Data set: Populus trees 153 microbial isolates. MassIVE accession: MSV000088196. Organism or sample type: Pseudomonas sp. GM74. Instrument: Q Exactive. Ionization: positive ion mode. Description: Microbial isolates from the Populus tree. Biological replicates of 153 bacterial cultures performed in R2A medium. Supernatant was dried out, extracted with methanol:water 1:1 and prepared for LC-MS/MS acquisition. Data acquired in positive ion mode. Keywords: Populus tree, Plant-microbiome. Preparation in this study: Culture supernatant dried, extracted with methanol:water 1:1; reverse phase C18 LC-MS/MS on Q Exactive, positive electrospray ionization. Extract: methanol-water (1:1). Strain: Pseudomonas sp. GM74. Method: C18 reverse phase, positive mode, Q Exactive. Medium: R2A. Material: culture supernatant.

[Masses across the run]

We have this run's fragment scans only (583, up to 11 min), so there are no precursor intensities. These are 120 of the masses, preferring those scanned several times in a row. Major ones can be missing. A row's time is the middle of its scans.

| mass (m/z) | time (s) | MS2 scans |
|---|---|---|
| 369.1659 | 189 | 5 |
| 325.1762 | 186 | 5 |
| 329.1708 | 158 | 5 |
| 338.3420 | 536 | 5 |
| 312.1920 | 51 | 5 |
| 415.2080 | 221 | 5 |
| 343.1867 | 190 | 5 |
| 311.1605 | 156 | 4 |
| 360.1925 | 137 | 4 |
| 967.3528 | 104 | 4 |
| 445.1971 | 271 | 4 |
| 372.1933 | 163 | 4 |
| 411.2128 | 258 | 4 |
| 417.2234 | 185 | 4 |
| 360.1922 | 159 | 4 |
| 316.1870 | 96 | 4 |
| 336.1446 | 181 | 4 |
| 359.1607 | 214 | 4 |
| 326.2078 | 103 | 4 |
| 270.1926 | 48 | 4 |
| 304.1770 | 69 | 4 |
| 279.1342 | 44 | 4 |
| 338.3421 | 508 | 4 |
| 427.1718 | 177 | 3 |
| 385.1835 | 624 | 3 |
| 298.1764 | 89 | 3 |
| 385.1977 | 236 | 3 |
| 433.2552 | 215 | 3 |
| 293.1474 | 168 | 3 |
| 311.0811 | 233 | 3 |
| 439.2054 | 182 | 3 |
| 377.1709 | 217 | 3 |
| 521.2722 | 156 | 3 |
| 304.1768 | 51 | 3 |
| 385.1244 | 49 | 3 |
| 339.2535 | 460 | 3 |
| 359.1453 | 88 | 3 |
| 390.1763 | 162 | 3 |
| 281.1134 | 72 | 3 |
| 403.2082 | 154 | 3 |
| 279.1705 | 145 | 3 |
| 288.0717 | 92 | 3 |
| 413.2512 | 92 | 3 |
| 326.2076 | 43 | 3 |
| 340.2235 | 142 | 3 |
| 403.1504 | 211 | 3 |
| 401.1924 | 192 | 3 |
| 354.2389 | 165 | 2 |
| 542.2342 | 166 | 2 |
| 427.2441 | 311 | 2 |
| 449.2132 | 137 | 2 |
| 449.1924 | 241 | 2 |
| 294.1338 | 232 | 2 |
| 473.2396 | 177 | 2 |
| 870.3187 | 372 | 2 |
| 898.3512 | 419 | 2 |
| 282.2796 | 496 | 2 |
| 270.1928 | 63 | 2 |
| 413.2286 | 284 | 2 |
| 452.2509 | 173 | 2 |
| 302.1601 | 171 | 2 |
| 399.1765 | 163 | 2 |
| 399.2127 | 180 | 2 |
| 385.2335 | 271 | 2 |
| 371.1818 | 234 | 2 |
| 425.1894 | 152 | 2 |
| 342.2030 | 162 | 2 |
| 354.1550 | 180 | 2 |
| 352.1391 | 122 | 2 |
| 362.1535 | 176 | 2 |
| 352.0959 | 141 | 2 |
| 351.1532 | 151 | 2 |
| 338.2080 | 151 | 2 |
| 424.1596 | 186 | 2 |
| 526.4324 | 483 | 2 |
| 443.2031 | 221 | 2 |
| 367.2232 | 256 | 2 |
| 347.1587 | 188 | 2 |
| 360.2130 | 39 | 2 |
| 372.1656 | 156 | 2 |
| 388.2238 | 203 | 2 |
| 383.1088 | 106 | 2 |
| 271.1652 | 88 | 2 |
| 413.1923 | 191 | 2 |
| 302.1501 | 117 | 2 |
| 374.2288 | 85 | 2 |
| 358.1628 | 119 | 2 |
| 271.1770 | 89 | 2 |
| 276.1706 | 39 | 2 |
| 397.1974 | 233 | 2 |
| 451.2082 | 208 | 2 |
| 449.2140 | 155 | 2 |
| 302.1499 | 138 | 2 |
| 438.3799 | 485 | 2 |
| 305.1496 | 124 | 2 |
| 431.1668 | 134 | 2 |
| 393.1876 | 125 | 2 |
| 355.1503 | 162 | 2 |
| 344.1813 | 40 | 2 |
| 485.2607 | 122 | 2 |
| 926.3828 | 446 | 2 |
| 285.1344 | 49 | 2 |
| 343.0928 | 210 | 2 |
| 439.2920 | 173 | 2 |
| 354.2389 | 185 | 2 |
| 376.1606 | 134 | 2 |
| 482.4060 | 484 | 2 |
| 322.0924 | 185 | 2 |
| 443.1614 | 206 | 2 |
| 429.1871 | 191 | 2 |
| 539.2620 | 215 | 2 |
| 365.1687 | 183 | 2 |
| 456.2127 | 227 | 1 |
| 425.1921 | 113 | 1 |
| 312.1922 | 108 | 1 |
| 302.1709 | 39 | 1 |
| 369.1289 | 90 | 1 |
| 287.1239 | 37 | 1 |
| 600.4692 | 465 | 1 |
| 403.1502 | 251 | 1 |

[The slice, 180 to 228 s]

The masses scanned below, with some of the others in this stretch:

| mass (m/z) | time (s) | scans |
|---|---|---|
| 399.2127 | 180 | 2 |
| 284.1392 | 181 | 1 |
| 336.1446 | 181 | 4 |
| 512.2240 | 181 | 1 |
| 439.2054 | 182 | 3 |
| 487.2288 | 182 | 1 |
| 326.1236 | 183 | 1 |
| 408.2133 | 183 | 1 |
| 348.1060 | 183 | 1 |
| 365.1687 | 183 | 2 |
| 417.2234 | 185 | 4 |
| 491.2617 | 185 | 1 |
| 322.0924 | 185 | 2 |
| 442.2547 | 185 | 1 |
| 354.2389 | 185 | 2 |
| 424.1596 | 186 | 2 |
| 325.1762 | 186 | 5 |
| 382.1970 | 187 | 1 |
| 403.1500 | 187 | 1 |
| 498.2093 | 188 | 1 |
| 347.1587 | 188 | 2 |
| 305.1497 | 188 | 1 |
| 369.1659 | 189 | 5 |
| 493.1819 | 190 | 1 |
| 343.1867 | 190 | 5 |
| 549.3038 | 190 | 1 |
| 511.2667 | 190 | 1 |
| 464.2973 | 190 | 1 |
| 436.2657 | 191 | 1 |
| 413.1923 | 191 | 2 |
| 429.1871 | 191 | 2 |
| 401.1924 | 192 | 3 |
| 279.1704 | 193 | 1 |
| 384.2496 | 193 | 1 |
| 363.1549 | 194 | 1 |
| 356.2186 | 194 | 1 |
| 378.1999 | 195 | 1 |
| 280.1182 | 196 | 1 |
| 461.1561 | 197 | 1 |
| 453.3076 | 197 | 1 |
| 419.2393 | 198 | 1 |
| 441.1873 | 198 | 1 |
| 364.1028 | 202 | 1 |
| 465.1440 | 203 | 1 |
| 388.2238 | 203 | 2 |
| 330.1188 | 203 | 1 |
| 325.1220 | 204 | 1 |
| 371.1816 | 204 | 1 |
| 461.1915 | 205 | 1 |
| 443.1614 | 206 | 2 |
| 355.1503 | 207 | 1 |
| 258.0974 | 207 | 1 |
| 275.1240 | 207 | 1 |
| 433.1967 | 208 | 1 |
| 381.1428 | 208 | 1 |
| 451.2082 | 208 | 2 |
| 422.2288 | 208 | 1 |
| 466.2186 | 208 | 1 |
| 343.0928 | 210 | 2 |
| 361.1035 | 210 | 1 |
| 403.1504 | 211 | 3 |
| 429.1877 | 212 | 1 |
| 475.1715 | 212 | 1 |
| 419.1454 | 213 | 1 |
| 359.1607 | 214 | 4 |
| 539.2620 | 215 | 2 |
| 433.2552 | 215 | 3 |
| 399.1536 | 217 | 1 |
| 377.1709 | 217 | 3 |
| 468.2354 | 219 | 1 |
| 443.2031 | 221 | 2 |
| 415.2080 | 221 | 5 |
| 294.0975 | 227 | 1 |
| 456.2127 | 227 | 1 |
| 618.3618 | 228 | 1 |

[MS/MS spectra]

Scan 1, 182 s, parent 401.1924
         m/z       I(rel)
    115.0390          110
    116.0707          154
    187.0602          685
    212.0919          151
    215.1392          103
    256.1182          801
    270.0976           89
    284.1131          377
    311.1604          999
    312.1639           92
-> Ion C18H29N2O8+, likely [M+H]+ of C18H28N2O8; structure open. Estimated probability 0.94. Class: Carboxylic acids and derivatives.
Assigned peaks:
- 115.0390 C5H7O3+
- 116.0707 C5H10NO2+
- 187.0602 C8H11O5+
- 212.0919 C10H14NO4+
- 215.1392 C10H19N2O3+
- 256.1182 C12H18NO5+
- 270.0976 C12H16NO6+
- 284.1131 C13H18NO6+
- 311.1604 C15H23N2O5+ (loss of C3H6O3)

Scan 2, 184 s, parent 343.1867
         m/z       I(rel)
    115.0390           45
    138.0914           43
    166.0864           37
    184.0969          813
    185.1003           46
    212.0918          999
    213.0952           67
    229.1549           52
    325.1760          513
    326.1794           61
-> Ion C16H27N2O6+, likely [M+H]+ of C16H26N2O6; structure open. Estimated probability 0.99.
Candidates for C16H26N2O6 [M+H]+, with the chance of each:
- CCC(C)C(NC(=O)C1CCCN1C(=O)CCCC(=O)O)C(=O)O (in silico), p=0.07
- CC(C)CC(NC(=O)C1CCCN1C(=O)CCCC(=O)O)C(=O)O (in silico), p=0.05
- none of these, p=0.88
Assigned peaks:
- 115.0390 C5H7O3+
- 138.0914 C8H12NO+
- 184.0969 C9H14NO3+
- 212.0918 C10H14NO4+
- 229.1549 C11H21N2O3+
- 325.1760 C16H25N2O5+ (loss of H2O)

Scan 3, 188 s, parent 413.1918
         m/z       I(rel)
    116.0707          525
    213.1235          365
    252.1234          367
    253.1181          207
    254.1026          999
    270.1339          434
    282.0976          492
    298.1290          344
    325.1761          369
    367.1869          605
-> Ion C19H29N2O8+, likely [M+H]+ of C19H28N2O8; structure open. Estimated probability 0.86. Class: Carboxylic acids and derivatives.
Assigned peaks:
- 116.0707 C5H10NO2+
- 213.1235 C10H17N2O3+
- 252.1234 C13H18NO4+
- 253.1181 C12H17N2O4+
- 254.1026 C12H16NO5+
- 270.1339 C13H20NO5+
- 282.0976 C13H16NO6+
- 298.1290 C14H20NO6+
- 325.1761 C16H25N2O5+ (loss of C3H4O3)
- 367.1869 C18H27N2O6+ (loss of CH2O2)

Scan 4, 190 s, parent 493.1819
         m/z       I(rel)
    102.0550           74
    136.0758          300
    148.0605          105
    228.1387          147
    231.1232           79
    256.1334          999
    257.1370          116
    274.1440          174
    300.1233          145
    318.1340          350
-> Ranked ion formulas (unconfirmed): C23H29N2O10+, score 0.81; C24H33N2O5S2+, score 0.17. The first would be C23H28N2O10 as [M+H]+. Under C23H29N2O10+: assigned product ions: 318.1340 C17H20NO5+, 300.1233 C17H18NO4+, 274.1440 C16H20NO3+, 256.1334 C16H18NO2+, 231.1232 C11H19O5+, 228.1387 C15H18NO+, 148.0605 C5H10NO4+, 136.0758 C8H10NO+, 102.0550 C4H8NO2+. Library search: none.

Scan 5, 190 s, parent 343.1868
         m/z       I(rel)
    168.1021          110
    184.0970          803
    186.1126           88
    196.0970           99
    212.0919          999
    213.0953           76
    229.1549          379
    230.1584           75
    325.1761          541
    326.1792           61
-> Ion C16H27N2O6+, likely [M+H]+ of C16H26N2O6; structure open. Estimated probability 0.97.
Candidates for C16H26N2O6 [M+H]+, with the chance of each:
- CCC(C)C(NC(=O)C1CCCN1C(=O)CCCC(=O)O)C(=O)O (in silico), p=0.07
- CC(C)CC(NC(=O)C1CCCN1C(=O)CCCC(=O)O)C(=O)O (in silico), p=0.05
- none of these, p=0.88
Assigned peaks:
- 168.1021 C9H14NO2+
- 184.0970 C9H14NO3+
- 186.1126 C9H16NO3+
- 196.0970 C10H14NO3+
- 212.0919 C10H14NO4+
- 229.1549 C11H21N2O3+
- 325.1761 C16H25N2O5+ (loss of H2O)

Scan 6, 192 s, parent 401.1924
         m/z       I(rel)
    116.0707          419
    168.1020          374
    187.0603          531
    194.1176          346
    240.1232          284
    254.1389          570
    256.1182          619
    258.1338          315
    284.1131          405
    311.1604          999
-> Ion C18H29N2O8+, likely [M+H]+ of C18H28N2O8; structure open. Estimated probability 0.98. Class: Carboxylic acids and derivatives.
Assigned peaks:
- 116.0707 C5H10NO2+
- 168.1020 C9H14NO2+
- 187.0603 C8H11O5+
- 194.1176 C11H16NO2+
- 240.1232 C12H18NO4+
- 254.1389 C13H20NO4+
- 256.1182 C12H18NO5+
- 258.1338 C12H20NO5+
- 284.1131 C13H18NO6+
- 311.1604 C15H23N2O5+ (loss of C3H6O3)

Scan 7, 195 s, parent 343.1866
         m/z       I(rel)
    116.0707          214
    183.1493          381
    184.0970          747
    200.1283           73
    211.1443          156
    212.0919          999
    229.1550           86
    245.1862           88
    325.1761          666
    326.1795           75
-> Ion C16H27N2O6+, likely [M+H]+ of C16H26N2O6; structure open. Estimated probability 0.99.
Candidates for C16H26N2O6 [M+H]+, with the chance of each:
- CCC(C)C(NC(=O)C1CCCN1C(=O)CCCC(=O)O)C(=O)O (in silico), p=0.07
- CC(C)CC(NC(=O)C1CCCN1C(=O)CCCC(=O)O)C(=O)O (in silico), p=0.05
- none of these, p=0.88
Assigned peaks:
- 116.0707 C5H10NO2+
- 183.1493 C10H19N2O+
- 184.0970 C9H14NO3+
- 200.1283 C10H18NO3+
- 211.1443 C11H19N2O2+
- 212.0919 C10H14NO4+
- 229.1550 C11H21N2O3+
- 245.1862 C12H25N2O3+ (loss of C4H2O3)
- 325.1761 C16H25N2O5+ (loss of H2O)

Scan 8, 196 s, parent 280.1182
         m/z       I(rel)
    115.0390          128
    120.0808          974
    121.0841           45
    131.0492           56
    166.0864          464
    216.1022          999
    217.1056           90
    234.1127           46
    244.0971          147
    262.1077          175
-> Ion C14H18NO5+, likely [M+H]+ of C14H17NO5; structure open. Estimated probability 1.00. Class: Carboxylic acids and derivatives.
Candidates for C14H17NO5 [M+H]+, with the chance of each:
- 5-[[(1S)-1-carboxy-2-phenylethyl]amino]-5-oxopentanoic acid, O=C(O)CCCC(=O)NC(Cc1ccccc1)C(=O)O, p=0.14
- CC(CC(=O)NC(Cc1ccccc1)C(=O)O)C(=O)O (in silico), p=0.04
- CC(CC(=O)O)C(=O)NC(Cc1ccccc1)C(=O)O (in silico), p=0.04
- none of these, p=0.78
Assigned peaks:
- 115.0390 C5H7O3+
- 120.0808 C8H10N+
- 131.0492 C9H7O+
- 166.0864 C9H12NO2+
- 216.1022 C13H14NO2+ (loss of CH2O2 + H2O)
- 234.1127 C13H16NO3+ (loss of CH2O2)
- 244.0971 C14H14NO3+ (loss of 2 H2O)
- 262.1077 C14H16NO4+ (loss of H2O)

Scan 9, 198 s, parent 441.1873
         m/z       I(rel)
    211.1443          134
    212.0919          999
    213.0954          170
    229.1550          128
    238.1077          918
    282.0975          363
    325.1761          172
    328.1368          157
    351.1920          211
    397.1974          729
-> Losses from the precursor: CO2 to 397.1974. Ranked ion formulas (unconfirmed): C21H33N2O4S2+, score 0.75. The first would be C21H32N2O4S2 as [M+H]+. Under C21H33N2O4S2+: assigned ions: 397.1974 C20H33N2O2S2+, 351.1920 C19H31N2S2+, 328.1368 C19H22NO2S+, 325.1761 C17H29N2S2+, 282.0975 C14H20NOS2+, 238.1077 C12H16NO4+, 229.1550 C11H21N2O3+, 212.0919 C10H14NO4+, 211.1443 C11H19N2O2+. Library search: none.

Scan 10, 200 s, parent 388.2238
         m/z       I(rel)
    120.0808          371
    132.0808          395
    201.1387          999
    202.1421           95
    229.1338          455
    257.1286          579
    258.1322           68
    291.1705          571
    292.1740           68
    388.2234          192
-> Ion C21H30N3O4+, likely [M+H]+ of C21H29N3O4; structure open. Estimated probability 0.87. Class: Carboxylic acids and derivatives.
Assigned peaks:
- 120.0808 C8H10N+
- 132.0808 C9H10N+
- 201.1387 C13H17N2+
- 229.1338 C14H17N2O+
- 257.1286 C15H17N2O2+
- 291.1705 C16H23N2O3+ (loss of C5H7NO)
- 388.2234 C21H30N3O4+ precursor

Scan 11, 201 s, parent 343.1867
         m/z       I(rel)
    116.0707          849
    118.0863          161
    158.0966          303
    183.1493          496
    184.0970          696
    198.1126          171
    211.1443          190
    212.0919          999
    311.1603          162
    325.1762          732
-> Ion C16H27N2O6+, likely [M+H]+ of C16H26N2O6; structure open. Estimated probability 0.94.
Candidates for C16H26N2O6 [M+H]+, with the chance of each:
- CCC(C)C(NC(=O)C1CCCN1C(=O)CCCC(=O)O)C(=O)O (in silico), p=0.07
- CC(C)CC(NC(=O)C1CCCN1C(=O)CCCC(=O)O)C(=O)O (in silico), p=0.05
- none of these, p=0.88
Assigned peaks:
- 116.0707 C5H10NO2+
- 118.0863 C5H12NO2+
- 158.0966 C11H12N+
- 183.1493 C10H19N2O+
- 184.0970 C9H14NO3+
- 198.1126 C10H16NO3+
- 211.1443 C11H19N2O2+
- 212.0919 C10H14NO4+
- 311.1603 C15H23N2O5+ (loss of CH4O)
- 325.1762 C16H25N2O5+ (loss of H2O)

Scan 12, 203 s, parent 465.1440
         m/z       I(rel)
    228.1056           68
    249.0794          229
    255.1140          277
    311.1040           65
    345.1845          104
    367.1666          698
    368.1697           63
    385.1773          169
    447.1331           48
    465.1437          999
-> Ion C16H31N2NaO8PS+, likely [M+Na]+ of C16H31N2O8PS; structure open. Estimated probability 0.86. Class: Carboxylic acids and derivatives. This ion alone may not settle the call.
Assigned peaks:
- 228.1056 C11H18NO2S+
- 367.1666 C16H28N2NaO4S+ (loss of H3PO4)
- 385.1773 C16H30N2NaO5S+ (loss of HPO3)
- 447.1331 C16H29N2NaO7PS+ (loss of H2O)
- 465.1437 C16H31N2NaO8PS+ precursor

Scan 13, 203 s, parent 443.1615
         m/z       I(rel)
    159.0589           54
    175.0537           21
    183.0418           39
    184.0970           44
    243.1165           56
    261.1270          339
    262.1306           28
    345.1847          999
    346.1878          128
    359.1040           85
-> Appears at about the same time as scan 12, and the two masses fit one molecule, C16H31N2O8PS, as [M+Na]+ there and [M+H]+ here. So this ion is probably C16H32N2O8PS+.
Candidates for C16H31N2O8PS [M+H]+, with the chance of each:
- CCCCC(=O)SCCNC(=O)CCNC(=O)C(O)C(C)(C)COP(=O)(O)O (in silico), p=0.13
- CC(C)CC(=O)SCCNC(=O)CCNC(=O)C(O)C(C)(C)COP(=O)(O)O (in silico), p=0.06
- none of these, p=0.81
Assigned peaks:
- 159.0589 C6H11N2OS+
- 184.0970 C9H14NO3+
- 243.1165 C11H19N2O2S+
- 261.1270 C11H21N2O3S+
- 345.1847 C16H29N2O4S+ (loss of H3PO4)
- 359.1040 C11H24N2O7PS+ (loss of C5H8O)

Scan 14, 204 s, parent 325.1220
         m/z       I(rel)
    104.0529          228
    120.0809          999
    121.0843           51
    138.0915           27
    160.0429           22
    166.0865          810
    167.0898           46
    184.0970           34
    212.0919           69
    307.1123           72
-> Likely N-formylmethionylphenylalanine, CSCCC(NC=O)C(=O)NC(Cc1ccccc1)C(=O)O or a close isomer (C15H20N2O4S, [M+H]+). Estimated probability 0.75. Class: Carboxylic acids and derivatives.
Assigned peaks:
- 104.0529 C4H10NS+
- 120.0809 C8H10N+
- 166.0865 C9H12NO2+
- 212.0919 C10H14NO4+
- 307.1123 C15H19N2O3S+ (loss of H2O)

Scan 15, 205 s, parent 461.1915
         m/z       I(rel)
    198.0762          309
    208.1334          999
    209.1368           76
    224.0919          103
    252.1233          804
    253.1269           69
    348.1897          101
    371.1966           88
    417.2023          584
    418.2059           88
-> Losses from the precursor: CO2 to 417.2023. No confident formula. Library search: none.

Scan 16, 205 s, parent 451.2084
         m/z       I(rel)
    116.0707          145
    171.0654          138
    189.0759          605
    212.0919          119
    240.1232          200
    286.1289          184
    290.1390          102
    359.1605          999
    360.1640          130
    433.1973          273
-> Ion C22H31N2O8+, likely [M+H]+ of C22H30N2O8; structure open. Estimated probability 0.99. Class: Carboxylic acids and derivatives.
Assigned peaks:
- 116.0707 C5H10NO2+
- 171.0654 C8H11O4+
- 189.0759 C8H13O5+
- 212.0919 C10H14NO4+
- 240.1232 C12H18NO4+
- 286.1289 C13H20NO6+
- 290.1390 C16H20NO4+
- 359.1605 C19H23N2O5+ (loss of C3H8O3)
- 433.1973 C22H29N2O7+ (loss of H2O)

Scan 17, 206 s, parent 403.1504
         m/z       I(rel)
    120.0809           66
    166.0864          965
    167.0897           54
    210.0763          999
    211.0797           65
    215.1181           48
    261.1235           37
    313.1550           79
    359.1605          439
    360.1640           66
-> Ion C20H23N2O7+, likely [M+H]+ of C20H22N2O7; structure open. Estimated probability 0.89. Class: Carboxylic acids and derivatives.
Assigned peaks:
- 120.0809 C8H10N+
- 166.0864 C9H12NO2+
- 210.0763 C10H12NO4+
- 215.1181 C13H15N2O+
- 313.1550 C18H21N2O3+ (loss of C2H2O4)
- 359.1605 C19H23N2O5+ (loss of CO2)

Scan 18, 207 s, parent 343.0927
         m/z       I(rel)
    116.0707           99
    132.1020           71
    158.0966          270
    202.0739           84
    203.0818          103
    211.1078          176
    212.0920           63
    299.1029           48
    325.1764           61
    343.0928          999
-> Likely metal adduct ion. Estimated probability 0.58.

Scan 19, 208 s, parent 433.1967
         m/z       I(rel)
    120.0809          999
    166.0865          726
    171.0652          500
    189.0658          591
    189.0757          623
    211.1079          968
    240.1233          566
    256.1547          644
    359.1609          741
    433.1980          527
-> Comes out with scan 16, and the two masses fit one molecule, C22H30N2O8, as [M+H]+ there and [M+H-H2O]+ here. So this ion is probably C22H29N2O7+.
Assigned peaks:
- 120.0809 C8H10N+
- 166.0865 C9H12NO2+
- 171.0652 C8H11O4+
- 189.0658 C10H9N2O2+
- 189.0757 C8H13O5+
- 211.1079 C10H15N2O3+
- 240.1233 C12H18NO4+
- 256.1547 C13H22NO4+
- 359.1609 C19H23N2O5+ (loss of C3H6O2)
- 433.1980 C22H29N2O7+ precursor

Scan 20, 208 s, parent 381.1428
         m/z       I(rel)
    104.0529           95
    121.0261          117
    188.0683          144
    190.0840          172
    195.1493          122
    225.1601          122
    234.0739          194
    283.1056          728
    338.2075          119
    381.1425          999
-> Ion C19H22N2NaO5+, likely [M+Na]+ of C19H22N2O5; structure open. Estimated probability 0.87. Class: Carboxylic acids and derivatives.
Assigned peaks:
- 121.0261 C5H6NaO2+
- 188.0683 C9H11NNaO2+
- 190.0840 C9H13NNaO2+
- 195.1493 C11H19N2O+
- 234.0739 C10H13NNaO4+
- 283.1056 C14H16N2NaO3+ (loss of C5H6O2)
- 381.1425 C19H22N2NaO5+ precursor

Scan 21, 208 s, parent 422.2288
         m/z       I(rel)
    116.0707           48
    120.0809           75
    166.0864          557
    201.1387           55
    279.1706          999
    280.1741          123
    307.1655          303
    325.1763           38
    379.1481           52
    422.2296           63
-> Ion C21H32N3O6+, likely [M+H]+ of C21H31N3O6; structure open. Estimated probability 0.72.
Assigned peaks:
- 116.0707 C5H10NO2+
- 120.0809 C8H10N+
- 166.0864 C9H12NO2+
- 201.1387 C13H17N2+
- 279.1706 C15H23N2O3+
- 307.1655 C16H23N2O4+
- 422.2296 C21H32N3O6+ precursor

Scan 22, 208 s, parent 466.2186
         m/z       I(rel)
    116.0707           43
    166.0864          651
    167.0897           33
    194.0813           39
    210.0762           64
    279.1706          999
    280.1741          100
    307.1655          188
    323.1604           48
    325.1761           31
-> Ion C22H32N3O8+, likely [M+H]+ of C22H31N3O8; structure open. Estimated probability 0.85. Class: Carboxylic acids and derivatives.
Assigned peaks:
- 116.0707 C5H10NO2+
- 166.0864 C9H12NO2+
- 210.0762 C10H12NO4+
- 279.1706 C15H23N2O3+
- 307.1655 C16H23N2O4+
- 323.1604 C16H23N2O5+

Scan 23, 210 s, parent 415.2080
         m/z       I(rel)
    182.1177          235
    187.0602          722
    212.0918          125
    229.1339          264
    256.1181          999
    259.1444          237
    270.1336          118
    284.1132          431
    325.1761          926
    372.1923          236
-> Ion C19H31N2O8+, likely [M+H]+ of C19H30N2O8; structure open. Estimated probability 0.94. Class: Carboxylic acids and derivatives.
Assigned peaks:
- 182.1177 C10H16NO2+
- 187.0602 C8H11O5+
- 212.0918 C10H14NO4+
- 256.1181 C12H18NO5+
- 270.1336 C13H20NO5+
- 284.1132 C13H18NO6+
- 325.1761 C16H25N2O5+ (loss of C3H6O3)

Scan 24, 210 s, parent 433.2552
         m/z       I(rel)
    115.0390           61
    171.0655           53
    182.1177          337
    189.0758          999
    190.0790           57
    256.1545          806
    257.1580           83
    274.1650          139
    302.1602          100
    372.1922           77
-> Ion C20H37N2O8+, likely [M+H]+ of C20H36N2O8; structure open. Estimated probability 0.91. Class: Carboxylic acids and derivatives.
Assigned peaks:
- 115.0390 C5H7O3+
- 171.0655 C8H11O4+
- 182.1177 C10H16NO2+
- 189.0758 C8H13O5+
- 256.1545 C13H22NO4+
- 274.1650 C13H24NO5+
- 302.1602 C14H24NO6+

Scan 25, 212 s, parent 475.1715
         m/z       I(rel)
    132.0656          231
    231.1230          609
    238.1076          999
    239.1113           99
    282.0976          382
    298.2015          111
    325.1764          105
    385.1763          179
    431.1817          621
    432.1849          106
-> Losses from the precursor: CO2 to 431.1817. Ranked ion formulas (unconfirmed): C23H27N2O9+, score 0.51. Under C23H27N2O9+: assigned ions: 431.1817 C22H27N2O7+, 385.1763 C21H25N2O5+, 282.0976 C13H16NO6+, 238.1076 C12H16NO4+, 231.1230 C11H19O5+, 132.0656 C5H10NO3+. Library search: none.

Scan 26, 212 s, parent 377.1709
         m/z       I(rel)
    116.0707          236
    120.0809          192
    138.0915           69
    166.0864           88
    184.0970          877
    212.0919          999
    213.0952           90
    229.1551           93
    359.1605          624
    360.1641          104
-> Ion C19H25N2O6+, likely [M+H]+ of C19H24N2O6; structure open. Estimated probability 0.99. Class: Carboxylic acids and derivatives.
Candidates for C19H24N2O6 [M+H]+, with the chance of each:
- O=C(O)CCCC(=O)N1CCCC1C(=O)NC(Cc1ccccc1)C(=O)O (in silico), p=0.16
- none of these, p=0.84
Assigned peaks:
- 116.0707 C5H10NO2+
- 120.0809 C8H10N+
- 138.0915 C8H12NO+
- 166.0864 C9H12NO2+
- 184.0970 C9H14NO3+
- 212.0919 C10H14NO4+
- 229.1551 C11H21N2O3+
- 359.1605 C19H23N2O5+ (loss of H2O)

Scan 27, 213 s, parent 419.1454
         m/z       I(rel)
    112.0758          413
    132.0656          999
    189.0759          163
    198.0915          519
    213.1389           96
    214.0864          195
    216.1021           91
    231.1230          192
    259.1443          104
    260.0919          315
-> Ion C20H23N2O8+; neutral C20H22N2O8, RDBE 11; structure open.
Assigned peaks:
- 112.0758 C6H10NO+
- 132.0656 C5H10NO3+
- 189.0759 C8H13O5+
- 198.0915 C13H12NO+
- 213.1389 C14H17N2+
- 214.0864 C13H12NO2+
- 216.1021 C13H14NO2+
- 259.1443 C15H19N2O2+
- 260.0919 C14H14NO4+

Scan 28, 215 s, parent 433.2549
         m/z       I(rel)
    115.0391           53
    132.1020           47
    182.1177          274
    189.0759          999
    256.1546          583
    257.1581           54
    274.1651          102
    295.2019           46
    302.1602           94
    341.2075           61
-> Ion C20H37N2O8+, likely [M+H]+ of C20H36N2O8; structure open. Estimated probability 0.92. Class: Carboxylic acids and derivatives.
Assigned peaks:
- 115.0391 C5H7O3+
- 132.1020 C6H14NO2+
- 182.1177 C10H16NO2+
- 189.0759 C8H13O5+
- 256.1546 C13H22NO4+
- 274.1651 C13H24NO5+
- 295.2019 C16H27N2O3+
- 302.1602 C14H24NO6+
- 341.2075 C17H29N2O5+ (loss of C3H8O3)

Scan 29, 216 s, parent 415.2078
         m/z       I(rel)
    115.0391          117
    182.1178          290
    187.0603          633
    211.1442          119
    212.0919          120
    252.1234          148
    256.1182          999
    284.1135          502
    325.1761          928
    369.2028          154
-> Ion C19H31N2O8+, likely [M+H]+ of C19H30N2O8; structure open. Estimated probability 0.95. Class: Carboxylic acids and derivatives.
Assigned peaks:
- 115.0391 C5H7O3+
- 182.1178 C10H16NO2+
- 187.0603 C8H11O5+
- 211.1442 C11H19N2O2+
- 212.0919 C10H14NO4+
- 252.1234 C13H18NO4+
- 256.1182 C12H18NO5+
- 284.1135 C13H18NO6+
- 325.1761 C16H25N2O5+ (loss of C3H6O3)
- 369.2028 C18H29N2O6+ (loss of CH2O2)

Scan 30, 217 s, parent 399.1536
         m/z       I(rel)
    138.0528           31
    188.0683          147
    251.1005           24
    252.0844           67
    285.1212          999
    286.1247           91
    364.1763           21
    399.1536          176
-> Comes out with scan 26, and together they fit one molecule, C19H24N2O6, as [M+H]+ there and [M+Na]+ here. So this ion is probably C19H24N2NaO6+.
Assigned peaks:
- 188.0683 C9H11NNaO2+
- 252.0844 C10H15NNaO5+
- 285.1212 C14H18N2NaO3+
- 399.1536 C19H24N2NaO6+ precursor

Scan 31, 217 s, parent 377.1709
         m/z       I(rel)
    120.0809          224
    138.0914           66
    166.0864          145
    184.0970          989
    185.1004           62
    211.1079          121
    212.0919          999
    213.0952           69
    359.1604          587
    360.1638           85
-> Ion C19H25N2O6+, likely [M+H]+ of C19H24N2O6; structure open. Estimated probability 1.00. Class: Carboxylic acids and derivatives.
Candidates for C19H24N2O6 [M+H]+, with the chance of each:
- O=C(O)CCCC(=O)N1CCCC1C(=O)NC(Cc1ccccc1)C(=O)O (in silico), p=0.16
- none of these, p=0.84
Assigned peaks:
- 120.0809 C8H10N+
- 138.0914 C8H12NO+
- 166.0864 C9H12NO2+
- 184.0970 C9H14NO3+
- 211.1079 C10H15N2O3+
- 212.0919 C10H14NO4+
- 359.1604 C19H23N2O5+ (loss of H2O)

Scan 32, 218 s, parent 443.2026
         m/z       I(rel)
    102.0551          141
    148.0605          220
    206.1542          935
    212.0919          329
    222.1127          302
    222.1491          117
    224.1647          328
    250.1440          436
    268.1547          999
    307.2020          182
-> Ranked ion formulas (unconfirmed): C20H31N2O9+, score 0.87; C21H35N2O4S2+, score 0.11. The first would be C20H30N2O9 as [M+H]+. Under C20H31N2O9+: fragments: 307.2020 C17H27N2O3+, 268.1547 C14H22NO4+, 250.1440 C14H20NO3+, 224.1647 C13H22NO2+, 222.1491 C13H20NO2+, 222.1127 C12H16NO3+, 212.0919 C10H14NO4+, 206.1542 C13H20NO+, 148.0605 C5H10NO4+, 102.0551 C4H8NO2+. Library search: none.

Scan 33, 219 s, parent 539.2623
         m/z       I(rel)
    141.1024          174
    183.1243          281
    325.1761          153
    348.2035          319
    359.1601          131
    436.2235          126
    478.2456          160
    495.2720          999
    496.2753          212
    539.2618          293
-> Ion C27H35N6O6+, likely [M+H]+ of C27H34N6O6; structure open. Estimated probability 0.93. Class: Carboxylic acids and derivatives.
Assigned peaks:
- 141.1024 C7H13N2O+
- 183.1243 C8H15N4O+
- 325.1761 C16H25N2O5+
- 348.2035 C17H26N5O3+
- 359.1601 C19H23N2O5+
- 436.2235 C25H30N3O4+
- 478.2456 C26H32N5O4+ (loss of CH3NO2)
- 495.2720 C26H35N6O4+ (loss of CO2)
- 539.2618 C27H35N6O6+ precursor

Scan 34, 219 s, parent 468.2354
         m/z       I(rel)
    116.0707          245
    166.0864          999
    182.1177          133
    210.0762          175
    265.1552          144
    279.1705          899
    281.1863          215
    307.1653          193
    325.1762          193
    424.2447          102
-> Tentative composition C22H34N3O8+. A better scan would help confirm this. Estimated probability 0.73.
Assigned peaks:
- 116.0707 C5H10NO2+
- 166.0864 C9H12NO2+
- 182.1177 C10H16NO2+
- 210.0762 C10H12NO4+
- 265.1552 C14H21N2O3+
- 279.1705 C15H23N2O3+
- 281.1863 C15H25N2O3+
- 307.1653 C16H23N2O4+
- 325.1762 C16H25N2O5+
- 424.2447 C21H34N3O6+ (loss of CO2)

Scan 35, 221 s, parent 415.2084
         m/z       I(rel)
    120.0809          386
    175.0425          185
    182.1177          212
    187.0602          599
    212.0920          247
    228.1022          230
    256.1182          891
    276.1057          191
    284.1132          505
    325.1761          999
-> Ion C19H31N2O8+, likely [M+H]+ of C19H30N2O8; structure open. Estimated probability 0.93. Class: Carboxylic acids and derivatives.
Assigned peaks:
- 120.0809 C8H10N+
- 182.1177 C10H16NO2+
- 187.0602 C8H11O5+
- 212.0920 C10H14NO4+
- 228.1022 C14H14NO2+
- 256.1182 C12H18NO5+
- 284.1132 C13H18NO6+
- 325.1761 C16H25N2O5+ (loss of C3H6O3)

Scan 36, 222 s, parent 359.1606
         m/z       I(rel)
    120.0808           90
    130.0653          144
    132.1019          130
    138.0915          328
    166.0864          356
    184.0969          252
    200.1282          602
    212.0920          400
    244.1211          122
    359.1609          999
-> Comes out with scan 26, and together they fit one molecule, C19H24N2O6, as [M+H]+ there and [M+H-H2O]+ here. That would make the ion C19H23N2O5+.
Assigned peaks:
- 120.0808 C8H10N+
- 130.0653 C9H8N+
- 132.1019 C6H14NO2+
- 138.0915 C8H12NO+
- 166.0864 C9H12NO2+
- 184.0969 C9H14NO3+
- 200.1282 C10H18NO3+
- 212.0920 C10H14NO4+
- 244.1211 C14H16N2O2+•
- 359.1609 C19H23N2O5+ precursor

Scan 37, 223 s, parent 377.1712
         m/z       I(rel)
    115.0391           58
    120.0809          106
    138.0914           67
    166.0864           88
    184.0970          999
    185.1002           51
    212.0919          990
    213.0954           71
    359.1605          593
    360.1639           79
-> Ion C19H25N2O6+, likely [M+H]+ of C19H24N2O6; structure open. Estimated probability 1.00. Class: Carboxylic acids and derivatives.
Candidates for C19H24N2O6 [M+H]+, with the chance of each:
- O=C(O)CCCC(=O)N1CCCC1C(=O)NC(Cc1ccccc1)C(=O)O (in silico), p=0.16
- none of these, p=0.84
Assigned peaks:
- 115.0391 C5H7O3+
- 120.0809 C8H10N+
- 138.0914 C8H12NO+
- 166.0864 C9H12NO2+
- 184.0970 C9H14NO3+
- 212.0919 C10H14NO4+
- 359.1605 C19H23N2O5+ (loss of H2O)

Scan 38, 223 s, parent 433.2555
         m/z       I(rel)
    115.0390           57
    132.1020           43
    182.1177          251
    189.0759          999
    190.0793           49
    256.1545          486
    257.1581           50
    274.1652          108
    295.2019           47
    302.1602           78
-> Ion C20H37N2O8+, likely [M+H]+ of C20H36N2O8; structure open. Estimated probability 0.92. Class: Carboxylic acids and derivatives.
Assigned peaks:
- 115.0390 C5H7O3+
- 132.1020 C6H14NO2+
- 182.1177 C10H16NO2+
- 189.0759 C8H13O5+
- 256.1545 C13H22NO4+
- 274.1652 C13H24NO5+
- 295.2019 C16H27N2O3+
- 302.1602 C14H24NO6+

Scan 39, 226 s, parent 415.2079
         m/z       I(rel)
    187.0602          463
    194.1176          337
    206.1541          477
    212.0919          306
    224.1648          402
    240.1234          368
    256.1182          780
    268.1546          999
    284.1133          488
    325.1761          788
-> Ion C19H31N2O8+, likely [M+H]+ of C19H30N2O8; structure open. Estimated probability 0.86.
Assigned peaks:
- 187.0602 C8H11O5+
- 194.1176 C11H16NO2+
- 206.1541 C13H20NO+
- 212.0919 C10H14NO4+
- 224.1648 C13H22NO2+
- 240.1234 C12H18NO4+
- 256.1182 C12H18NO5+
- 268.1546 C14H22NO4+
- 284.1133 C13H18NO6+
- 325.1761 C16H25N2O5+ (loss of C3H6O3)

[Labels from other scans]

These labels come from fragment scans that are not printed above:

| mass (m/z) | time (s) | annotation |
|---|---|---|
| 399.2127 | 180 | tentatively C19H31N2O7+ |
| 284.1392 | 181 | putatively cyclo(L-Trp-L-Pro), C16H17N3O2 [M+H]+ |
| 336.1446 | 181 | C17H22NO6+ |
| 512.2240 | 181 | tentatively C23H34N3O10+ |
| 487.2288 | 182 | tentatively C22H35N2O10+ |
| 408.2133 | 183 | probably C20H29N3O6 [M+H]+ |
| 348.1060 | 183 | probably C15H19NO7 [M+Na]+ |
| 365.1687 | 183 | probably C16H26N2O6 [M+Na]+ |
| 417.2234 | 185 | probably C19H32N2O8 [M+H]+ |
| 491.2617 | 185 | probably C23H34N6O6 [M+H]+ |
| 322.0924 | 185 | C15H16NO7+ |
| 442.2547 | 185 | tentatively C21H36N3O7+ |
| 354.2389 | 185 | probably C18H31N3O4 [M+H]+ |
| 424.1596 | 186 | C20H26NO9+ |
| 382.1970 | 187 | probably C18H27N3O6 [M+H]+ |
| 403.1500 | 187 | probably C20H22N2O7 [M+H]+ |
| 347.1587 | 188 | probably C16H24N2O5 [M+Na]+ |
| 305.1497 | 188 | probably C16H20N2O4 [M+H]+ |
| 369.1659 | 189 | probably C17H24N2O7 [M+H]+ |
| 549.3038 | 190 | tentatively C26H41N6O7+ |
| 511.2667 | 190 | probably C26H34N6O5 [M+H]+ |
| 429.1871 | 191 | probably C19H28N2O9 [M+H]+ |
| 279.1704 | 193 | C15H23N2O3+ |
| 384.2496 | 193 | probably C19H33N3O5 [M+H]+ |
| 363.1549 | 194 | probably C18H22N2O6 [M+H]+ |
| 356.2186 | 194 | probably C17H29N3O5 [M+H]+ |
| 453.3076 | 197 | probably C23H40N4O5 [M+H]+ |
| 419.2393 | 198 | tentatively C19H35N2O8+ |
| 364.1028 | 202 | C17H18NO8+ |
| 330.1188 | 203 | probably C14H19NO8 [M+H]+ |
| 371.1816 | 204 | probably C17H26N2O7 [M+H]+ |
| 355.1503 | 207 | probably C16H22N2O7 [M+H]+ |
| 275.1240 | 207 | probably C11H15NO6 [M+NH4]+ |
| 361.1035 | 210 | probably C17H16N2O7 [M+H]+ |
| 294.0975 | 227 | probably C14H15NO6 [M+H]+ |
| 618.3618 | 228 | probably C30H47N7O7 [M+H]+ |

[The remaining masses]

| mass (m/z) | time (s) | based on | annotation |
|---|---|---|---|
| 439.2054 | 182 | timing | probably [M+Na]+ of the molecule that gives 417.2234 (C19H32N2O8) |
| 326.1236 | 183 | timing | probably [M+H]+ of the molecule that gives 348.1060 (C15H19NO7) |
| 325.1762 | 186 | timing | probably [M+H-H2O]+ of the molecule that gives 343.1867 (C16H26N2O6) |
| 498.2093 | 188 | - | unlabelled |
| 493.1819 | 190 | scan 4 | unlabelled |
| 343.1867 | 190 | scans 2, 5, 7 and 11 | probably C16H26N2O6 [M+H]+ |
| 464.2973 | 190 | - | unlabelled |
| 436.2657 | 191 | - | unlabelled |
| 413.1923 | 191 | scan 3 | probably C19H28N2O8 [M+H]+ |
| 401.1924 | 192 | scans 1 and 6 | probably C18H28N2O8 [M+H]+ |
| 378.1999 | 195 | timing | probably [M+Na]+ of the molecule that gives 356.2186 (C17H29N3O5) |
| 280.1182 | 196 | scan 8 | probably C14H17NO5 [M+H]+ |
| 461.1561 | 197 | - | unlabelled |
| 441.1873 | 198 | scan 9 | unlabelled |
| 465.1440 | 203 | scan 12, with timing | probably [M+Na]+ of the molecule that gives 443.1614 (C16H31N2O8PS) |
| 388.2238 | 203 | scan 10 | probably C21H29N3O4 [M+H]+ |
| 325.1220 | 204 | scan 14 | likely N-formylmethionylphenylalanine or an isomer, C15H20N2O4S [M+H]+ |
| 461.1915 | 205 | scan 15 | unlabelled |
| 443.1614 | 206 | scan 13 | probably C16H31N2O8PS [M+H]+ |
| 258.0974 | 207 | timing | probably [M+H]+ of the molecule that gives 275.1240 (C11H15NO6) |
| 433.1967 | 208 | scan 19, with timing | probably [M+H-H2O]+ of the molecule that gives 451.2082 (C22H30N2O8) |
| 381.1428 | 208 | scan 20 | probably C19H22N2O5 [M+Na]+ |
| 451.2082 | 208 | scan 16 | probably C22H30N2O8 [M+H]+ |
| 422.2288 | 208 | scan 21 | probably C21H31N3O6 [M+H]+ |
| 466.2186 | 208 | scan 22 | probably C22H31N3O8 [M+H]+ |
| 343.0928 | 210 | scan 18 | probably a metal adduct ion |
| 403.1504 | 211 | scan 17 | probably C20H22N2O7 [M+H]+ |
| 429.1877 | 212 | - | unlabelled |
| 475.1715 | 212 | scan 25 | unlabelled |
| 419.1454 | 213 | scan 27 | C20H23N2O8+ |
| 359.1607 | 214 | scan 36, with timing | probably [M+H-H2O]+ of the molecule that gives 377.1709 (C19H24N2O6) |
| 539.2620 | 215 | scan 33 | probably C27H34N6O6 [M+H]+ |
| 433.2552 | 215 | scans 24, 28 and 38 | probably C20H36N2O8 [M+H]+ |
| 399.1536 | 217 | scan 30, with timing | probably [M+Na]+ of the molecule that gives 377.1709 (C19H24N2O6) |
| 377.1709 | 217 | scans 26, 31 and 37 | probably C19H24N2O6 [M+H]+ |
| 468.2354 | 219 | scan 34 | tentatively C22H34N3O8+ |
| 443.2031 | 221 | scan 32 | unlabelled |
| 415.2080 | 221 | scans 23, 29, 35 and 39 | probably C19H30N2O8 [M+H]+ |
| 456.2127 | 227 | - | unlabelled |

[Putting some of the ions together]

- At 183 s, 2 masses probably come from one molecule, C15H19NO7: 348.1060 [M+Na]+ and 326.1236 [M+H]+.
- At 185 s, 2 masses probably come from one molecule, C19H32N2O8: 417.2234 [M+H]+ and 439.2054 [M+Na]+.
- At 190 s, 2 masses probably come from one molecule, C16H26N2O6: 343.1867 [M+H]+ and 325.1762 [M+H-H2O]+.
- At 194 s, 2 masses probably come from one molecule, C17H29N3O5: 356.2186 [M+H]+ and 378.1999 [M+Na]+.
- At 206 s, 2 masses probably come from one molecule, C16H31N2O8PS: 443.1614 [M+H]+ and 465.1440 [M+Na]+.
- At 207 s, 2 masses probably come from one molecule, C11H15NO6: 275.1240 [M+NH4]+ and 258.0974 [M+H]+.
- At 208 s, 2 masses probably come from one molecule, C22H30N2O8: 451.2082 [M+H]+ and 433.1967 [M+H-H2O]+.
- At 217 s, 3 masses probably come from one molecule, C19H24N2O6: 377.1709 [M+H]+, 399.1536 [M+Na]+ and 359.1607 [M+H-H2O]+.